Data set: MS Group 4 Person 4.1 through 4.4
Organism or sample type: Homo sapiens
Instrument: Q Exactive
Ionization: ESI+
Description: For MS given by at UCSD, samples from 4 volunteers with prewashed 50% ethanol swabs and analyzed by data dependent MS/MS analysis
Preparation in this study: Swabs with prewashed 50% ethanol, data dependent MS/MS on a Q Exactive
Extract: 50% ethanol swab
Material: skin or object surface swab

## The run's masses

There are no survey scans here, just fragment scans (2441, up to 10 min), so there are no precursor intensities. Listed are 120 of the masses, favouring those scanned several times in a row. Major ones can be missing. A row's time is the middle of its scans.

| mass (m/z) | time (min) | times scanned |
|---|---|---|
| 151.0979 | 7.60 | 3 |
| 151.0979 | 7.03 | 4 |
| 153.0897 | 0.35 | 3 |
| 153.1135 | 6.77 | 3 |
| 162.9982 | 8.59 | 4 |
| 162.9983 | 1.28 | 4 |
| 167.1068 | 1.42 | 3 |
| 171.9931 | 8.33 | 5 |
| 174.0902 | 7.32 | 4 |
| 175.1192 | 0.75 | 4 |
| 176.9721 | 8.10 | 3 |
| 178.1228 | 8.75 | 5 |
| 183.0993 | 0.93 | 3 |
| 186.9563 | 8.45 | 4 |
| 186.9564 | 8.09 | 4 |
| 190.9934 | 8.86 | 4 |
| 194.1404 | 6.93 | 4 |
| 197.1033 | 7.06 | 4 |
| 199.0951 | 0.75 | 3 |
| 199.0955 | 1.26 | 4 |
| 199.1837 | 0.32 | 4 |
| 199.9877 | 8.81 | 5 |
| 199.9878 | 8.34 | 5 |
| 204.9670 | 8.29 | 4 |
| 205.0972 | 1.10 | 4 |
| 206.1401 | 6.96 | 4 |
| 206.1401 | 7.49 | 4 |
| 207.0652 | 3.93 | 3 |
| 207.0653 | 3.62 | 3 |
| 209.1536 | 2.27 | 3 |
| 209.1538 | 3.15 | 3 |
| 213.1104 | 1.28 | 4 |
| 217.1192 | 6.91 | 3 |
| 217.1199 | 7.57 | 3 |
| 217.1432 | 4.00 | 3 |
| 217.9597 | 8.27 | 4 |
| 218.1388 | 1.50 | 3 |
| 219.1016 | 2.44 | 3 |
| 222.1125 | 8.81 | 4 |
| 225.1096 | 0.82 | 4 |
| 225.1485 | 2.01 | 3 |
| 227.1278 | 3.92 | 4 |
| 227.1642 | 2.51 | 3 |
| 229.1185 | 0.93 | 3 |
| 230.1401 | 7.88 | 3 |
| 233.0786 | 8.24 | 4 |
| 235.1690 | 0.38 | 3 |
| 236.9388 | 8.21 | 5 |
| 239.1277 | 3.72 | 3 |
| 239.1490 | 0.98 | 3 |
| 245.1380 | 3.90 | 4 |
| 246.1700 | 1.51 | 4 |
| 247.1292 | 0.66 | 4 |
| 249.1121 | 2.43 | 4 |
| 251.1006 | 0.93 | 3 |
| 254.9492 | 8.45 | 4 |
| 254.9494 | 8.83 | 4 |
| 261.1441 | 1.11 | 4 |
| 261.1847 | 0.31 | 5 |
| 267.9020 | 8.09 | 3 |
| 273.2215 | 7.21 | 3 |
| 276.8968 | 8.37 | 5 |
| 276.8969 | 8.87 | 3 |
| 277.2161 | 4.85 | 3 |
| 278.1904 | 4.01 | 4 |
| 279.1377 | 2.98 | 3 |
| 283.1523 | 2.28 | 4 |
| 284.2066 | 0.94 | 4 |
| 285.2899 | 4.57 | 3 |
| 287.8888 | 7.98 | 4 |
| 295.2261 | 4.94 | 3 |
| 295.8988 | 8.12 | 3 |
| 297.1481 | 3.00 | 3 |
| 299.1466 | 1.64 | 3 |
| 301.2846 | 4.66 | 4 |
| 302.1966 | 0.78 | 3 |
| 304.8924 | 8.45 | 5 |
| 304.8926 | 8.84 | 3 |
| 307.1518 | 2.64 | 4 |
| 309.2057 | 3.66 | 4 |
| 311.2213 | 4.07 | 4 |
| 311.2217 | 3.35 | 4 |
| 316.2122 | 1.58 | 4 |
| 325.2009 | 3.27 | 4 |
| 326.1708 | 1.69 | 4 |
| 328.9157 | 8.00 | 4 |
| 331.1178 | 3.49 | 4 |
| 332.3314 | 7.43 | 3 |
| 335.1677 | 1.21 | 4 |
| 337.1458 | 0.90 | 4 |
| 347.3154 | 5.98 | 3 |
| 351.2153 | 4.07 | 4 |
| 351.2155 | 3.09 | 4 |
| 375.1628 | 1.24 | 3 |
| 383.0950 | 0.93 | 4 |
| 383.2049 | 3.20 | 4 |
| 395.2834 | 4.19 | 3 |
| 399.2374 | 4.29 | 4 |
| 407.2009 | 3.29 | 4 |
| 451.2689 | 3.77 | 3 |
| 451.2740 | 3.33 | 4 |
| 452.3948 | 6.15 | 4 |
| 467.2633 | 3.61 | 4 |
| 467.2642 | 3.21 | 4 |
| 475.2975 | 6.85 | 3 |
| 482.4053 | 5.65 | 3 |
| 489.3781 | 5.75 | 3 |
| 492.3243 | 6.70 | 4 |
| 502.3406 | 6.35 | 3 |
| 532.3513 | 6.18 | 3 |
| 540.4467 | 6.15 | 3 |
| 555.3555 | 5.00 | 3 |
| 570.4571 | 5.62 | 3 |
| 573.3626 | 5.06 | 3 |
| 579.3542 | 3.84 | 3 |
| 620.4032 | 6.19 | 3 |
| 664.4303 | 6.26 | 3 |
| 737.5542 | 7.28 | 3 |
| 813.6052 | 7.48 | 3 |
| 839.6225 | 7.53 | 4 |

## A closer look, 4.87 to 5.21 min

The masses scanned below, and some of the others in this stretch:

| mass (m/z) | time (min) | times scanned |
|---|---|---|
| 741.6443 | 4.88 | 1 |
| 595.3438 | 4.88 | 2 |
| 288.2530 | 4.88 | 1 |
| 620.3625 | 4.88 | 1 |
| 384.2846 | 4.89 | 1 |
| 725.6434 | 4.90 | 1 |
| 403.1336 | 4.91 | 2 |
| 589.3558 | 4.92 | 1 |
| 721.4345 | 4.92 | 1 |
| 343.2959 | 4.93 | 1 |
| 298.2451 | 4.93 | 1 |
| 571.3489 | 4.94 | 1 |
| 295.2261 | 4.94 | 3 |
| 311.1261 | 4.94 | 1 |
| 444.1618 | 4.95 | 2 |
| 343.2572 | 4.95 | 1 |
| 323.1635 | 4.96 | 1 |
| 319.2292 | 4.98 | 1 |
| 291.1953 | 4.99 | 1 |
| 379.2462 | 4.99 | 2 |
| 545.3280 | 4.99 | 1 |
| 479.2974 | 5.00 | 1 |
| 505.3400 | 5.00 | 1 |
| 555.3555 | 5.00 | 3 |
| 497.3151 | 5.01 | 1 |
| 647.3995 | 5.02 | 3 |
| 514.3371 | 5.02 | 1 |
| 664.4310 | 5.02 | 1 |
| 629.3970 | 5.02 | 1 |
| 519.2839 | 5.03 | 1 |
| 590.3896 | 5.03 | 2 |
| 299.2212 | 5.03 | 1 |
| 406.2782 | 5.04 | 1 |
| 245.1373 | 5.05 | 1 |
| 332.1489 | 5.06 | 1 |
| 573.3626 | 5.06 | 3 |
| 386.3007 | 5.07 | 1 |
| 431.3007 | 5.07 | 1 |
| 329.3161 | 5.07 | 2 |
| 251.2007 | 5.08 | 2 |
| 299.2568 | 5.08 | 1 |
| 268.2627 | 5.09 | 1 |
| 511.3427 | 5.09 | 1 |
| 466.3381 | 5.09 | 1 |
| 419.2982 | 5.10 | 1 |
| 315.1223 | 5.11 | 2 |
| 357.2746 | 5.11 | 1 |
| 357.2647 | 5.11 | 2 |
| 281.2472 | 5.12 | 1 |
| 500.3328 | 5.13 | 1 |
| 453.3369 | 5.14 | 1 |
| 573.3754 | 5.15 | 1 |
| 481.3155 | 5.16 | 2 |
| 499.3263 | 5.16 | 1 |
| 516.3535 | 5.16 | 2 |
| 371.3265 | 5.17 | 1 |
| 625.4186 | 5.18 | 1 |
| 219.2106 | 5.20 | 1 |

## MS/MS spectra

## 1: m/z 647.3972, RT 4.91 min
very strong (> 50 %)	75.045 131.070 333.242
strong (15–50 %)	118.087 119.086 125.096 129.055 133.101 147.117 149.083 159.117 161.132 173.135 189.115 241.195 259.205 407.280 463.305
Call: Fragments with one fitting formula: 159.117 C12H15+, 133.101 C10H13+, 131.070 C6H11O3+, 125.096 C8H13O+, 75.045 C3H7O2+. No confident formula. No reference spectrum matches.

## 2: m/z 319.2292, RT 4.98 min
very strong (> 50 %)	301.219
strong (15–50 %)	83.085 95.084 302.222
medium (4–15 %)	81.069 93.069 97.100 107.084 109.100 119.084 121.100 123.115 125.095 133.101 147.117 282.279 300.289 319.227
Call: Losses from the precursor: H2O to 301.219. No confident formula. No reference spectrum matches.

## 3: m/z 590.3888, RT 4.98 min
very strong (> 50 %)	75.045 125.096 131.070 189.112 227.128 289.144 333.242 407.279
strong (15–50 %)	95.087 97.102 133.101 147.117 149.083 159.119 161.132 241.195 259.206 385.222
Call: Fragments with one fitting formula: 147.117 C11H15+, 131.070 C6H11O3+, 125.096 C8H13O+, 97.102 C7H13+, 75.045 C3H7O2+. No confident formula. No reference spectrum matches.

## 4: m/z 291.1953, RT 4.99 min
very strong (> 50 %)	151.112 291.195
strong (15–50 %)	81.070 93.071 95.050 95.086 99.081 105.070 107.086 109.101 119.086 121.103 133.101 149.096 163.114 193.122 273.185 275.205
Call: Assigned product ions: 151.112 C10H15O+, 95.086 C7H11+. The ion is C18H27O3+.
Chance of each structure for C18H26O3 [M+H]+:
12-[(1Z,3Z)-hexa-1,3-dienoxy]dodeca-6,9,11-trienoic acid, CCC=CC=COC=CC=CCC=CCCCCC(=O)O (33%)
something else (67%)

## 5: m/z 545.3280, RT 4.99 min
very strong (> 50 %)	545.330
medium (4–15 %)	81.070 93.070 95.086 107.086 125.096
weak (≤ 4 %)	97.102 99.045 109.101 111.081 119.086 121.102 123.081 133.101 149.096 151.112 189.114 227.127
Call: Fragments with one fitting formula: 125.096 C8H13O+, 107.086 C8H11+, 95.086 C7H11+, 93.070 C7H9+, 81.070 C6H9+. Candidate ion formulas, none certain: C35H45O5+ 0.08. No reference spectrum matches.

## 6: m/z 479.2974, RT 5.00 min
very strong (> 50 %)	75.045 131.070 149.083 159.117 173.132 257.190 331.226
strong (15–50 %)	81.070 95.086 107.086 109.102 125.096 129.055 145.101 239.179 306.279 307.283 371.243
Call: Best ion formula, uncertain: C25H44NaO7+. The call may need more than this one scan.

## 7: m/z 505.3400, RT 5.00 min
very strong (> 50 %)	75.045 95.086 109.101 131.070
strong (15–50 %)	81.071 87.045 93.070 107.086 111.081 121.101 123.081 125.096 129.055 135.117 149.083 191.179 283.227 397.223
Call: Fragments with one fitting formula: 131.070 C6H11O3+, 121.101 C9H13+, 109.101 C8H13+, 95.086 C7H11+, 75.045 C3H7O2+. No confident formula. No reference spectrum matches.

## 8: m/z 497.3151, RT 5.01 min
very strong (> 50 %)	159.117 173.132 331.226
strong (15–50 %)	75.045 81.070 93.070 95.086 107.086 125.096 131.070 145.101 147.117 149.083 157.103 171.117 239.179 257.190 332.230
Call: Fragments with one fitting formula: 173.132 C13H17+, 159.117 C12H15+, 145.101 C11H13+, 131.070 C6H11O3+, 75.045 C3H7O2+. Candidate ion formulas, none certain: C26H46N2O5P+ 0.13. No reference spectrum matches.

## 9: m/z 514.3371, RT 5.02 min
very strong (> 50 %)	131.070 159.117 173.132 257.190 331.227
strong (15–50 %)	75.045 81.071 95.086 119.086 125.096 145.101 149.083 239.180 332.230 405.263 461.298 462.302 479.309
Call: Fragments: 257.190 C18H25O+, 173.132 C13H17+, 159.117 C12H15+, 131.070 C6H11O3+. Best ion formula, uncertain: C27H48NO8+.

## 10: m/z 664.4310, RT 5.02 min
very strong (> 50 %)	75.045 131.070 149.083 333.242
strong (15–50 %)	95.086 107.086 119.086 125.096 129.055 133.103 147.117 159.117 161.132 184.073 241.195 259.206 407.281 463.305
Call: Fragments with one fitting formula: 161.132 C12H17+, 131.070 C6H11O3+, 125.096 C8H13O+, 107.086 C8H11+, 75.045 C3H7O2+. No confident formula. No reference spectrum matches.

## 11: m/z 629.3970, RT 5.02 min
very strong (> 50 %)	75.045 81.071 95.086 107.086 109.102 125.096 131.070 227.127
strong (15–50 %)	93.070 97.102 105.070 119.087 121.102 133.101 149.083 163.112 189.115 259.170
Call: Fragments with one fitting formula: 131.070 C6H11O3+, 125.096 C8H13O+, 109.102 C8H13+, 107.086 C8H11+, 75.045 C3H7O2+. No confident formula. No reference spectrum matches.

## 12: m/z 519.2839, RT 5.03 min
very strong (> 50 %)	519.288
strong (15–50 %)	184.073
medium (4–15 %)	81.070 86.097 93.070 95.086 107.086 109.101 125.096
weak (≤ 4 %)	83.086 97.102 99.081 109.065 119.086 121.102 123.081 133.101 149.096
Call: Fragments with one fitting formula: 109.101 C8H13+, 107.086 C8H11+, 95.086 C7H11+, 86.097 C5H12N+, 81.070 C6H9+. No confident formula. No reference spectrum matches.

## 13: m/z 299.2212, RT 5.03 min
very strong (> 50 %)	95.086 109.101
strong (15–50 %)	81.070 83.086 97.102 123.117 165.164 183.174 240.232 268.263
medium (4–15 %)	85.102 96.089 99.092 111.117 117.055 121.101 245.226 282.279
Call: The ion is C17H31O4+.

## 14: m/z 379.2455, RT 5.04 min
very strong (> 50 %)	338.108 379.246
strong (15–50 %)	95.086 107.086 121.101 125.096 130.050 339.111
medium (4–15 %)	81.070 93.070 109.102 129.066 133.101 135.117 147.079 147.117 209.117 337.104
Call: Fragments with one fitting formula: 130.050 C5H8NO3+, 125.096 C8H13O+, 121.101 C9H13+, 107.086 C8H11+, 95.086 C7H11+. No confident formula. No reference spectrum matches.

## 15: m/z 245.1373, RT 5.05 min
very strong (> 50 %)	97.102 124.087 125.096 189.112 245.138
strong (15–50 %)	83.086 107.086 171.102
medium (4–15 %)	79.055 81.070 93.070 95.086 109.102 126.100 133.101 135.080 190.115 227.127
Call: Peaks explained: 189.112 C9H17O4+, 125.096 C8H13O+, 97.102 C7H13+. The ion is C12H21O5+.

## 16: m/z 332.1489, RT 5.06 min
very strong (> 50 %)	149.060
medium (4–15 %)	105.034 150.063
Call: Assigned product ions: 149.060 C9H9O2+, 105.034 C7H5O+. C18H18O5, seen as [M+NH4]+; assigned to Diethylene glycol dibenzoate, O=C(OCCOCCOC(=O)c1ccccc1)c1ccccc1. Class: Benzene and substituted derivatives.
Chance of each structure for C18H18O5 [M+NH4]+:
Diethylene glycol dibenzoate, O=C(OCCOCCOC(=O)c1ccccc1)c1ccccc1 (97%)
something else (3%)

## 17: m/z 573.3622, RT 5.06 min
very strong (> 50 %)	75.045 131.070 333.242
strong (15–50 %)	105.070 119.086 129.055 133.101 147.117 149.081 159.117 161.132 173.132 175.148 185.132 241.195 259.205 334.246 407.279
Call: Candidate ion formulas, none certain: C30H53O10+ 0.70. If right, neutral C30H52O10, [M+H]+. If C30H53O10+: fragment formulas: 333.242 C21H33O3+, 131.070 C6H11O3+, 75.045 C3H7O2+. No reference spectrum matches.

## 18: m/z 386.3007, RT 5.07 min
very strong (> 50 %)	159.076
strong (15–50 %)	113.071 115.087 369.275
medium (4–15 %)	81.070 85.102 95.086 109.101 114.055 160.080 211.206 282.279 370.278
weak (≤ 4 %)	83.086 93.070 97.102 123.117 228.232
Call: Likely formula C20H39N3O4 ([M+H]+, ion C20H40N3O4+). Class: Carboxylic acids and derivatives.
Chance of each structure for C20H39N3O4 [M+H]+:
Citrulline-C14:0, CCCCCCCCCCCCCC(=O)NC(CCCNC(N)=O)C(=O)O (in silico) (12%)
something else (88%)

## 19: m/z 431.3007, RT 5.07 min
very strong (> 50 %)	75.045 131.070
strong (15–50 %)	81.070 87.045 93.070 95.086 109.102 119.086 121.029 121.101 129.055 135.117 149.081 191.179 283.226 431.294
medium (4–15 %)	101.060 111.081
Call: Fragment formulas: 283.226 C17H31O3+, 131.070 C6H11O3+, 75.045 C3H7O2+. Likely formula C23H42O7 ([M+H]+, ion C23H43O7+).

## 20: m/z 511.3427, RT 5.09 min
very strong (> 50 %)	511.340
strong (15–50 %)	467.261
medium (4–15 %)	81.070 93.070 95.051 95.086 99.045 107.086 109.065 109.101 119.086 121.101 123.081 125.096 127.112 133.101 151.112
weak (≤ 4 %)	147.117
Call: Assigned product ions: 125.096 C8H13O+, 109.101 C8H13+. Best ion formula, uncertain: C30H48NaO5+.

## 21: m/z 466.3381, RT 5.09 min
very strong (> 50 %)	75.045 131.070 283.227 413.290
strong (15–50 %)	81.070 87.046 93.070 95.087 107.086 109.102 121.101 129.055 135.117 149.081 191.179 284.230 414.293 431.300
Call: Best ion formula, uncertain: C23H48NO8+. Another ion of the same compound would help confirm this.

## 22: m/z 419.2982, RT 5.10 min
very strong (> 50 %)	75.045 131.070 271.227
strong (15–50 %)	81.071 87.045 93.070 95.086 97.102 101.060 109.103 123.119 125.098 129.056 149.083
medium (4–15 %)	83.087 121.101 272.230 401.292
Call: Likely formula C22H42O7 ([M+H]+, ion C22H43O7+).

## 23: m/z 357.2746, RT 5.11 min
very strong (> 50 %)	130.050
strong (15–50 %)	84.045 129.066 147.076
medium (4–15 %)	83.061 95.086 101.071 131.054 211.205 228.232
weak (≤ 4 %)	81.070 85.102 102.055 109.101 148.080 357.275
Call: Assigned product ions: 130.050 C5H8NO3+, 129.066 C5H9N2O2+. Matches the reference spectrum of Gln-C14:0. Formula C19H36N2O4, ion [M+H]+, structure C(CCC(N)=O)(NC(=O)CCCCCCCCCCCCC)C(=O)O. The spectrum does not place double bonds or branches.

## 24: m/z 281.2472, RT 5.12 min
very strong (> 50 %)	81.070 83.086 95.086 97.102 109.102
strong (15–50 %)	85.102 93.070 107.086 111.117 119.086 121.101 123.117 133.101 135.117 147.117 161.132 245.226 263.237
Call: Fragments: 123.117 C9H15+, 109.102 C8H13+, 97.102 C7H13+, 95.086 C7H11+, 83.086 C6H11+, 81.070 C6H9+. The ion is C18H33O2+. Class: Fatty Acyls.

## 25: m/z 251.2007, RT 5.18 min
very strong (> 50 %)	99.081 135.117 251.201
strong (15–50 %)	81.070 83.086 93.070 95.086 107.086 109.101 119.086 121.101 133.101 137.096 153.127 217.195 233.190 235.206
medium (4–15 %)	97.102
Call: Peaks explained: 135.117 C10H15+, 99.081 C6H11O+. The ion is C16H27O2+.

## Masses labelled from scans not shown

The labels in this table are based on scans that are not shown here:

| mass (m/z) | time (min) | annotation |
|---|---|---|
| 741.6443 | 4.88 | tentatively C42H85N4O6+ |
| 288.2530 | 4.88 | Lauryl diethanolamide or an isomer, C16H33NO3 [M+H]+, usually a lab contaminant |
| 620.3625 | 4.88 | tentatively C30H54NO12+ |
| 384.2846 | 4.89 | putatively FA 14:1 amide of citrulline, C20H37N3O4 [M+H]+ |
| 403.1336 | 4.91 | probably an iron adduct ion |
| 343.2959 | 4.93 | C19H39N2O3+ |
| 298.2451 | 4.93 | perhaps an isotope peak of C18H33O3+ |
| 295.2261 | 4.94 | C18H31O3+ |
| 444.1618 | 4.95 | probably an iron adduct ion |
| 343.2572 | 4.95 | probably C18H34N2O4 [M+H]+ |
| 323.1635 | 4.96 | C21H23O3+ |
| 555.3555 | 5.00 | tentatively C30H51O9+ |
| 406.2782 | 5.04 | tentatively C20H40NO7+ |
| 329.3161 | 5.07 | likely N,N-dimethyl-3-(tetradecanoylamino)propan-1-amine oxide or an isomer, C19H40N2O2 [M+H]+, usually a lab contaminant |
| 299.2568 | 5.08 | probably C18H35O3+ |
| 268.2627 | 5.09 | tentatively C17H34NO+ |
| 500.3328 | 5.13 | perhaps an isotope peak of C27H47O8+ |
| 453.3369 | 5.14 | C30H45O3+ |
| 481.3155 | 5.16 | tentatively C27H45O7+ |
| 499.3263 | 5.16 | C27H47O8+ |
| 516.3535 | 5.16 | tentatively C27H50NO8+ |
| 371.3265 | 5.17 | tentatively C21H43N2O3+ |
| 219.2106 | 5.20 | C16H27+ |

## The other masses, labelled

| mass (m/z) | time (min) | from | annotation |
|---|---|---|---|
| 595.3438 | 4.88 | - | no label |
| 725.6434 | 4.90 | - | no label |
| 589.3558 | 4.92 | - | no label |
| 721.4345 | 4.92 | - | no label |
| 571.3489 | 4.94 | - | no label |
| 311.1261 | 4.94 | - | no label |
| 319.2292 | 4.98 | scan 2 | no label |
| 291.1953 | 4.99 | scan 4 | C18H27O3+ |
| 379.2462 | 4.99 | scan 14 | no label |
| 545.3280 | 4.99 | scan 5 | no label |
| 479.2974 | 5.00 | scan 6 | tentatively C25H44NaO7+ |
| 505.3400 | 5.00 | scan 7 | no label |
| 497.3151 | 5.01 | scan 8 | no label |
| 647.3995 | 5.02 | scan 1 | no label |
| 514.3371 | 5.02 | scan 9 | tentatively C27H48NO8+ |
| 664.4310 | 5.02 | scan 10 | no label |
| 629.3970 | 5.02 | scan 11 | no label |
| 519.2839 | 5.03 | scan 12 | no label |
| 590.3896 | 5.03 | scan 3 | no label |
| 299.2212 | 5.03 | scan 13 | C17H31O4+ |
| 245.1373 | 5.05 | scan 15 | C12H21O5+ |
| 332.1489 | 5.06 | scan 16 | Diethylene glycol dibenzoate, C18H18O5 [M+NH4]+, usually a lab contaminant |
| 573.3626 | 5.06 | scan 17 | no label |
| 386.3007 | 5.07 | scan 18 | probably C20H39N3O4 [M+H]+ |
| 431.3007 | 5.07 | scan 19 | probably C23H42O7 [M+H]+ |
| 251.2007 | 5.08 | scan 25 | C16H27O2+ |
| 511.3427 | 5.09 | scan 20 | tentatively C30H48NaO5+ |
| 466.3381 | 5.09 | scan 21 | tentatively C23H48NO8+ |
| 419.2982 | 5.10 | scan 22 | probably C22H42O7 [M+H]+ |
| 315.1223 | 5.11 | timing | probably [M+H]+ of the molecule that gives 332.1489 (Diethylene glycol dibenzoate), usually a lab contaminant |
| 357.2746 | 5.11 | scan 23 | putatively Gln-C14:0 or an isomer, C19H36N2O4 [M+H]+ |
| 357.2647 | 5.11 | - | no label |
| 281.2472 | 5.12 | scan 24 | C18H33O2+ |
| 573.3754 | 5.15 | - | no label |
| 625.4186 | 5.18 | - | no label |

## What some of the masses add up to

- At 5.06 min, 2 masses probably come from one molecule, Diethylene glycol dibenzoate (C18H18O5), usually a lab contaminant: 332.1489 [M+NH4]+ and 315.1223 [M+H]+.